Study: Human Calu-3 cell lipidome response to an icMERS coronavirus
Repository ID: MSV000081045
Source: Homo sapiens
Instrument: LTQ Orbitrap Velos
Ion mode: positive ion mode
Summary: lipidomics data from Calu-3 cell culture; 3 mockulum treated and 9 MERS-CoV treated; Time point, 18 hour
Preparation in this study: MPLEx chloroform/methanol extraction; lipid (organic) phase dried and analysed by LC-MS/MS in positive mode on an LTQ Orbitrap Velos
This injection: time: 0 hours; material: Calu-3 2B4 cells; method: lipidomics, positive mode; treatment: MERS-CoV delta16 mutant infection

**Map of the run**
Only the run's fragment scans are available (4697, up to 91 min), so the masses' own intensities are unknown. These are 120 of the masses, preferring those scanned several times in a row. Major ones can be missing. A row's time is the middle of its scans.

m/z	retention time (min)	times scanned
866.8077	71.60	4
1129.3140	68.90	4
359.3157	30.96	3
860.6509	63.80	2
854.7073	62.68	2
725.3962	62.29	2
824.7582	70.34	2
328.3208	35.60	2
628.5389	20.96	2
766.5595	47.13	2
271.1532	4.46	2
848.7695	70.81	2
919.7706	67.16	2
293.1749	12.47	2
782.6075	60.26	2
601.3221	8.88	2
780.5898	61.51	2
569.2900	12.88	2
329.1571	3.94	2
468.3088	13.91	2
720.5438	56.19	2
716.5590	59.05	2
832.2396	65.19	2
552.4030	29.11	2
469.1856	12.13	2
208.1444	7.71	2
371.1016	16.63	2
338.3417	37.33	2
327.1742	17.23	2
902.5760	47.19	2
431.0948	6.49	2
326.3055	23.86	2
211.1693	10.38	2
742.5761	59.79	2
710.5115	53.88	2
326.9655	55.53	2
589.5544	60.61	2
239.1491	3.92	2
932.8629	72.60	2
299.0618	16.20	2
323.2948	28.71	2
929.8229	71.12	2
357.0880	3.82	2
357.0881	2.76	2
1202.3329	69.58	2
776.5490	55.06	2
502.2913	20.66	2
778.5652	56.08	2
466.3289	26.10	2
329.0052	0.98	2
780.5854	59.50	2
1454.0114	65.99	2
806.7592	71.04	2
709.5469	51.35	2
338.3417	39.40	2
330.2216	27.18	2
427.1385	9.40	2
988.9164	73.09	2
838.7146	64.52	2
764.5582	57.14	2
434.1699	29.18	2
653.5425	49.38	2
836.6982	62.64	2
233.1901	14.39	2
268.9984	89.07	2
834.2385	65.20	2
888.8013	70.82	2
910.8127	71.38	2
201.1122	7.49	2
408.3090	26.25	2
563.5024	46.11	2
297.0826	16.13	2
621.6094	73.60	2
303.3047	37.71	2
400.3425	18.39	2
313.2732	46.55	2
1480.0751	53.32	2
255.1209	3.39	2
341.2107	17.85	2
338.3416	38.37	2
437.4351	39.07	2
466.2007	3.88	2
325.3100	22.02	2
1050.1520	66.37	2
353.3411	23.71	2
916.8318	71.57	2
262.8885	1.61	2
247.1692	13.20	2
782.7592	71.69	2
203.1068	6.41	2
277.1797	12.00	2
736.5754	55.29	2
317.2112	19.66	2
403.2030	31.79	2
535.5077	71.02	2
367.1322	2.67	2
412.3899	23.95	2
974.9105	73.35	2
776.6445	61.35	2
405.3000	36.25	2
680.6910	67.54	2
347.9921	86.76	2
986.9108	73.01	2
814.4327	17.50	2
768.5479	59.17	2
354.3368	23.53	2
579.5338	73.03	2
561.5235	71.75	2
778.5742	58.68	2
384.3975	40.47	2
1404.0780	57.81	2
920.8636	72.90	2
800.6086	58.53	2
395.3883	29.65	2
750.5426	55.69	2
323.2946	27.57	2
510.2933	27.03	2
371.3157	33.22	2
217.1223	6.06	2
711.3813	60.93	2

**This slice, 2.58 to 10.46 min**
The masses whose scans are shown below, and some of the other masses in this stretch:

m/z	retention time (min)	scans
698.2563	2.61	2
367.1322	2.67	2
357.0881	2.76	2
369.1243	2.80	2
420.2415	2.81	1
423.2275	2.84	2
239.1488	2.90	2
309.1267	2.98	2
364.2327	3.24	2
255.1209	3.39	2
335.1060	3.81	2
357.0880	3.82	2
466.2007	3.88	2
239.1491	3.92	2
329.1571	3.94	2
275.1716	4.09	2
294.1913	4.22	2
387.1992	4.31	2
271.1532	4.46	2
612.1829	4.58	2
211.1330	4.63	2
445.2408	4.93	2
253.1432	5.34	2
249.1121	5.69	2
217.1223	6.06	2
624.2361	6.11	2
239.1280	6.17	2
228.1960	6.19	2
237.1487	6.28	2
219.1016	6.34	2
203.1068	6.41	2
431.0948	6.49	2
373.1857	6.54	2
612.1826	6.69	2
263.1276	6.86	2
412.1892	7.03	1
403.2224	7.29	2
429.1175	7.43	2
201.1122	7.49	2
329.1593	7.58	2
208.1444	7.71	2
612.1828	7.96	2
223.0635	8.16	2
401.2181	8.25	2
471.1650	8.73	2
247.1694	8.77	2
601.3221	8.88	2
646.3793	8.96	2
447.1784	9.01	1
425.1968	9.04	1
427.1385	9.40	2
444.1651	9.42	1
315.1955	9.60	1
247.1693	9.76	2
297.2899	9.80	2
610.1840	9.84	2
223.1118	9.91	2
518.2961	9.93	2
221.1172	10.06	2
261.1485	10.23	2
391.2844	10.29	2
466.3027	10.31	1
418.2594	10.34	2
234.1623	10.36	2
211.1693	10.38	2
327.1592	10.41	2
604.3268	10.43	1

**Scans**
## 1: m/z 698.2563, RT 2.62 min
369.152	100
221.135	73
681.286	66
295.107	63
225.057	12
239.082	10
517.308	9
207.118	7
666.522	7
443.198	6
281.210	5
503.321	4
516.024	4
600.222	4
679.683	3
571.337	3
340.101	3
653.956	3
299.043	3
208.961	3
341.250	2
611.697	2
Likely siloxane background ion. A better scan would help confirm this. Confidence 0.93.

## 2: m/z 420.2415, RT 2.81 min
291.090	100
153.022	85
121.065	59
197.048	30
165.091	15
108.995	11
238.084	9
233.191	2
[M+NH4]+ of C20H34O6S; a weak lead is entsufon, CC(C)(C)CC(C)(C)c1ccc(OCCOCCOCCS(=O)(=O)O)cc1 or something close to it. Confidence 0.53.
Peak assignments:
- 108.995 C2H5O3S+
- 121.065 C8H9O+
- 153.022 C4H9O4S+
- 165.091 C10H13O2+
- 197.048 C6H13O5S+
- 291.090 C12H19O6S+
Possible structures for C20H34O6S [M+NH4]+ (probability):
- 0.49 entsufon, CC(C)(C)CC(C)(C)c1ccc(OCCOCCOCCS(=O)(=O)O)cc1
- 0.51 none of these

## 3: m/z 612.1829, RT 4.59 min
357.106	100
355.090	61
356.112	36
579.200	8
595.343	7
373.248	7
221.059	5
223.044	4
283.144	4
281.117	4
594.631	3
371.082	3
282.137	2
No confident match or formula.

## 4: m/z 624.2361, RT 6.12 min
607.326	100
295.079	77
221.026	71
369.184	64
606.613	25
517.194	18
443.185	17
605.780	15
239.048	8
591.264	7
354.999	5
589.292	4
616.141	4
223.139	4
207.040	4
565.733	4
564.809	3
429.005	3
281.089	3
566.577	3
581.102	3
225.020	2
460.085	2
Likely siloxane background ion. A better scan would help confirm this. Confidence 0.93.

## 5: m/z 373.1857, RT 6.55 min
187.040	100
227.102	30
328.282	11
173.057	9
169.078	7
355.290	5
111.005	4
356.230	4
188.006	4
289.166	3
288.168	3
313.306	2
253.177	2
Ion formula C18H29O8+; adduct and structure open. A better scan would help confirm this. Confidence 0.94.
Peak assignments:
- 187.040 C11H7O3+
Possible structures (probability):
- 0.09 CC1COC(=O)CCCCC(=O)OC(C)COC(=O)CCCCC(=O)O1 as [M+H]+ (in silico)
- 0.05 CC(COC(=O)CCCCC(=O)O)OCC(C)OC(=O)CCCCC(=O)O as [M+H-H2O]+
- 0.03 O=C1CCCCC(=O)OCCCOC(=O)CCCCC(=O)OCCCO1 as [M+H]+ (in silico)
- 0.83 none of these

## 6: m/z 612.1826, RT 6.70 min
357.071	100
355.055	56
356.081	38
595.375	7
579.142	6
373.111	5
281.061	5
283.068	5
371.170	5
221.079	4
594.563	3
Ranked ion formulas (unconfirmed): C29H30N3O12+, score 0.12.

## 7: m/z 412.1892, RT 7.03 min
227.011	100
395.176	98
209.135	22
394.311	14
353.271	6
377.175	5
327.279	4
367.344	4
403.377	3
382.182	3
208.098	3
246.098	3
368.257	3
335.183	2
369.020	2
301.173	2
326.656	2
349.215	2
Ion formula probably C21H31ClNO5+. A better scan would help confirm this. Some main peaks are unassigned, so the spectrum may be mixed.

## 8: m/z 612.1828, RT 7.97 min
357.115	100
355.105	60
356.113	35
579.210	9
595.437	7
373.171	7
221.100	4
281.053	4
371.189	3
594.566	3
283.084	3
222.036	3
Ranked ion formulas (unconfirmed): C29H30N3O12+, score 0.09.

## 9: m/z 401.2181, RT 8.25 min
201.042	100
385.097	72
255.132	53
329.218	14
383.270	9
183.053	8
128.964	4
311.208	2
Ion formula C20H33O8+; adduct and structure open. A better scan would help confirm this. Some main peaks are unassigned, so the spectrum may be mixed.

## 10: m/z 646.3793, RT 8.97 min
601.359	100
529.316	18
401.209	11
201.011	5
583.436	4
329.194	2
Ion formula probably C33H52N5O8+. Confidence 0.55.
Peak assignments:
- 401.209 C22H29N2O5+
- 601.359 C32H49N4O7+ (CH3NO lost)

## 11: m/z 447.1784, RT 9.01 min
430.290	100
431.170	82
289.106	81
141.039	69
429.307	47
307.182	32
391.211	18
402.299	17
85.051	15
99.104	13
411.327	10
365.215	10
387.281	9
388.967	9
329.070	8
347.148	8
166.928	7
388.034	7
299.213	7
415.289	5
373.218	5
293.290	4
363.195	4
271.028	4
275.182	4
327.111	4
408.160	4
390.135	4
Ion formula probably C25H28NaO6+.

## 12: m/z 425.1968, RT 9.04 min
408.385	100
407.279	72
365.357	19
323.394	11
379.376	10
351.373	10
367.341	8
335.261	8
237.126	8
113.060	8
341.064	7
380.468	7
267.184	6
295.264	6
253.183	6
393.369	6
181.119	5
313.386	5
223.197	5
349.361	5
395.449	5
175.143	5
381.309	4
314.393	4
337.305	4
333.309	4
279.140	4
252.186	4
Ion formula probably C20H34NaO6S+. Another ion of the same compound would help confirm this.

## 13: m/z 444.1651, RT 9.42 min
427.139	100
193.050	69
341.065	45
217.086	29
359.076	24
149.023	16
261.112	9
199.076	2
Ion C23H26NO8+, likely [M+NH4]+ of C23H22O8; structure open. Confidence 0.99.
Peak assignments:
- 149.023 C8H5O3+
- 193.050 C10H9O4+
- 217.086 C13H13O3+
- 261.112 C15H17O4+
- 341.065 C18H13O7+
- 359.076 C18H15O8+ (C5H11N lost)
- 427.139 C23H23O8+ (NH3 lost)
Possible structures for C23H22O8 [M+NH4]+ (probability):
- 0.10 O=C1OCCCCCOC(=O)c2ccc(cc2)C(=O)OCCOC(=O)c2ccc1cc2 (in silico)
- 0.07 CC1(C)COC(=O)c2ccc(cc2)C(=O)OCCOC(=O)c2ccc(cc2)C(=O)OC1 (in silico)
- 0.83 none of these

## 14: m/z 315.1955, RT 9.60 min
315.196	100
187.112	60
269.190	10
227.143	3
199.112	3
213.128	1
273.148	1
[M+H]+ of 1,4a-dimethyl-9-oxo-7-propan-2-yl-3,4,10,10a-tetrahydro-2H-phenanthrene-1-carboxylic acid (C20H26O3); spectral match. CC(C)c1ccc2c(c1)C(=O)CC1C(C)(C(=O)O)CCCC21C.
Peak assignments:
- 187.112 C13H15O+
- 199.112 C14H15O+
- 213.128 C15H17O+
- 227.143 C16H19O+ (C4H8O2 lost)
- 269.190 C19H25O+ (CH2O2 lost)
- 273.148 C17H21O3+ (C3H6 lost)
- 315.196 C20H27O3+ precursor

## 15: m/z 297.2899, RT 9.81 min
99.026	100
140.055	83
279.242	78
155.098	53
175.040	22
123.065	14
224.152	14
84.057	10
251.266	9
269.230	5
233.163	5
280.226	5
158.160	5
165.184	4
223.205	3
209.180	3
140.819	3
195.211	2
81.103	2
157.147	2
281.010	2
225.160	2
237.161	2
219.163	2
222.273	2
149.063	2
Ion formula C18H37N2O+; adduct and structure open. A better scan would help confirm this. Some main peaks are unassigned, so the spectrum may be mixed.

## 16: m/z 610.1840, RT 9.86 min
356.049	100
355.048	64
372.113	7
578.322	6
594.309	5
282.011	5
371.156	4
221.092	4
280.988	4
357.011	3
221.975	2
Likely siloxane background ion. A better scan would help confirm this. Confidence 0.93.

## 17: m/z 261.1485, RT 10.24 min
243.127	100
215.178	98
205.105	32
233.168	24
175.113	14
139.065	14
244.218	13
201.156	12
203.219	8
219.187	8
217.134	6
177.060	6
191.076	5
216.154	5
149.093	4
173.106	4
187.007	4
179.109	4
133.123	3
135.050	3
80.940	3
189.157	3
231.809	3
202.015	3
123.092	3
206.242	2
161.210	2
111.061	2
Ion formula C16H21O3+; adduct and structure open. A better scan would help confirm this. Some main peaks are unassigned, so the spectrum may be mixed.

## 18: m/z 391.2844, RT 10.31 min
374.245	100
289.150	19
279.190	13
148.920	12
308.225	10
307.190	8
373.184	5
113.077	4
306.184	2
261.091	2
Ion formula probably C24H39O4+.

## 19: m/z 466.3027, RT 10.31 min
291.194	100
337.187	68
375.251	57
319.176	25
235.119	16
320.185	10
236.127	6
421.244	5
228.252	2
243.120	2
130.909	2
Unknown.

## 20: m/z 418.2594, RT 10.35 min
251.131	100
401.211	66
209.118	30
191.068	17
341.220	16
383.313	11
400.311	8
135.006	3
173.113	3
Ion formula C24H36NO5+; adduct and structure open. A better scan would help confirm this. Some main peaks are unassigned, so the spectrum may be mixed.

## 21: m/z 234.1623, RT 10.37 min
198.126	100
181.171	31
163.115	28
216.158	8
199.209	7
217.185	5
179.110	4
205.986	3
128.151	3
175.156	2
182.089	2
Ion formula probably C12H25ClNO+. A better scan would help confirm this. Some main peaks are unassigned, so the spectrum may be mixed.

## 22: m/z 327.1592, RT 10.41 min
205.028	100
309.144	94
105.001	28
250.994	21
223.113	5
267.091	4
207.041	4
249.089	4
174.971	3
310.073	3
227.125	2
Ion formula C20H23O4+; adduct and structure open. A better scan would help confirm this.

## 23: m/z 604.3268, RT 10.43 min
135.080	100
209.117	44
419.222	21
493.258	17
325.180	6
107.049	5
Likely CC(C)(c1ccc(O)cc1)c1ccc(OCC(O)COc2ccc(C(C)(C)c3ccc(OCC(O)CO)cc3)cc2)cc1 (C36H42O7, [M+NH4]+). Confidence 0.75.
Peak assignments:
- 107.049 C7H7O+
- 135.080 C9H11O+ (*C(C)(C)c1ccc(O)cc1)
- 209.117 C12H17O3+ (*C(C)(C)c1ccc(OCC(O)CO)cc1)
- 325.180 C21H25O3+
- 419.222 C27H31O4+
- 493.258 C30H37O6+
Possible structures for C36H42O7 [M+NH4]+ (probability):
- 0.75 CC(C)(c1ccc(O)cc1)c1ccc(OCC(O)COc2ccc(C(C)(C)c3ccc(OCC(O)CO)cc3)cc2)cc1
- 0.04 CC(C)(c1ccc(OCC(O)CO)cc1)c1ccc(Oc2ccc(C(C)(C)c3ccc(OCC(O)CO)cc3)cc2)cc1
- 0.21 none of these

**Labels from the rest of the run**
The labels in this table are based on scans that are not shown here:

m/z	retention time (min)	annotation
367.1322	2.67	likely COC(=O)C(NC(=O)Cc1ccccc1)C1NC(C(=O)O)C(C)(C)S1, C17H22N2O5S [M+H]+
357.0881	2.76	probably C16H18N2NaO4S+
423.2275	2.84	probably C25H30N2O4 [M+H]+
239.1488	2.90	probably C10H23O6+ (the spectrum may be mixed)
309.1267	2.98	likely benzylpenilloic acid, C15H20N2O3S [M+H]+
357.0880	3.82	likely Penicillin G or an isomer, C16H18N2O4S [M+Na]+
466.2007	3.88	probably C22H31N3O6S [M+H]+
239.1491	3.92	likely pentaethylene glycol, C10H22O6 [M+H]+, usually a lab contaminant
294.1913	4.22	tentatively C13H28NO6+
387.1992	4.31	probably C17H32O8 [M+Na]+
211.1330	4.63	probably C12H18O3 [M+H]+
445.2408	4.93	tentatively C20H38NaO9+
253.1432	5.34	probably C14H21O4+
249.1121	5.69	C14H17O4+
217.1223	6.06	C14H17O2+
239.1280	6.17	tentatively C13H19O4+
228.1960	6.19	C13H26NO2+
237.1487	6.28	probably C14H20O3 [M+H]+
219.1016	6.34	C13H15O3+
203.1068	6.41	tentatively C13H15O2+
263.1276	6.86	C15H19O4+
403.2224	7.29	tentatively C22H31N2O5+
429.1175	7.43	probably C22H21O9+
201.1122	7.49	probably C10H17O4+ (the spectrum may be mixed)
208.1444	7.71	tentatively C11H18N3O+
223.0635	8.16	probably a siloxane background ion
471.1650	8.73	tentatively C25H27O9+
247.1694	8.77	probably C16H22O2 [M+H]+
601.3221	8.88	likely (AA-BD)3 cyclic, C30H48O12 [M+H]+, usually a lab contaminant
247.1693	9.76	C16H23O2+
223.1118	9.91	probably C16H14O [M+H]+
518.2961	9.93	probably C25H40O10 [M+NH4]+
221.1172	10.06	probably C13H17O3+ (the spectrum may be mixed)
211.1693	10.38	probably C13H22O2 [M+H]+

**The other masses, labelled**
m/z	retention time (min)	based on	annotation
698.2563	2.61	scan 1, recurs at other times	probably a siloxane background ion (perhaps background, or a peak's tail)
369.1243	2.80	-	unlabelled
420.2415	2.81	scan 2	tentatively entsufon or an isomer, C20H34O6S [M+NH4]+, usually a lab contaminant
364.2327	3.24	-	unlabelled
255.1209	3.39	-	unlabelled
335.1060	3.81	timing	probably [M+H]+ of the molecule that gives 357.0880 (likely Penicillin G or an isomer)
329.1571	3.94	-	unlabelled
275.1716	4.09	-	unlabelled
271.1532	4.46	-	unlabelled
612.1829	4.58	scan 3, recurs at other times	unlabelled (perhaps background, or a peak's tail)
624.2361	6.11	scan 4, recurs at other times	probably a siloxane background ion (perhaps background, or a peak's tail)
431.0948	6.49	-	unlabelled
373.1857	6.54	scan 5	probably C18H29O8+
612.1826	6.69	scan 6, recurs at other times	unlabelled (perhaps background, or a peak's tail)
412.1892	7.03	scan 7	tentatively C21H31ClNO5+ (the spectrum may be mixed)
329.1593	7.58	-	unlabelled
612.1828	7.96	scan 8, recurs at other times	unlabelled (perhaps background, or a peak's tail)
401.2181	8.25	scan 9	probably C20H33O8+ (the spectrum may be mixed)
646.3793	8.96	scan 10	tentatively C33H52N5O8+
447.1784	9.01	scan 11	tentatively C25H28NaO6+
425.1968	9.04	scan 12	tentatively C20H34NaO6S+
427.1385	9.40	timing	probably [M+H]+ of the molecule that gives 444.1651 (C23H22O8)
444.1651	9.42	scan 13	probably C23H22O8 [M+NH4]+
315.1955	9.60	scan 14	putatively 1,4a-dimethyl-9-oxo-7-propan-2-yl-3,4,10,10a-tetrahydro-2H-phenanthrene-1-carboxylic acid, C20H26O3 [M+H]+
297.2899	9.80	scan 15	probably C18H37N2O+ (the spectrum may be mixed)
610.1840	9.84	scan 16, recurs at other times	probably a siloxane background ion (perhaps background, or a peak's tail)
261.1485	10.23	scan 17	probably C16H21O3+ (the spectrum may be mixed)
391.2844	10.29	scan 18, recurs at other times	tentatively C24H39O4+ (perhaps background, or a peak's tail)
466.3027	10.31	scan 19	unlabelled
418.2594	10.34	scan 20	probably C24H36NO5+ (the spectrum may be mixed)
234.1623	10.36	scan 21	tentatively C12H25ClNO+ (the spectrum may be mixed)
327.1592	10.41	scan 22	probably C20H23O4+
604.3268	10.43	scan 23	likely CC(C)(c1ccc(O)cc1)c1ccc(OCC(O)COc2ccc(C(C)(C)c3ccc(OCC(O)CO)cc3)cc2)cc1, C36H42O7 [M+NH4]+, usually a lab contaminant

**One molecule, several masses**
- At 3.82 min, 2 masses probably come from one molecule, likely Penicillin G or an isomer (C16H18N2O4S): 357.0880 [M+Na]+ and 335.1060 [M+H]+.
- At 9.42 min, 2 masses probably come from one molecule, C23H22O8: 444.1651 [M+NH4]+ and 427.1385 [M+H]+.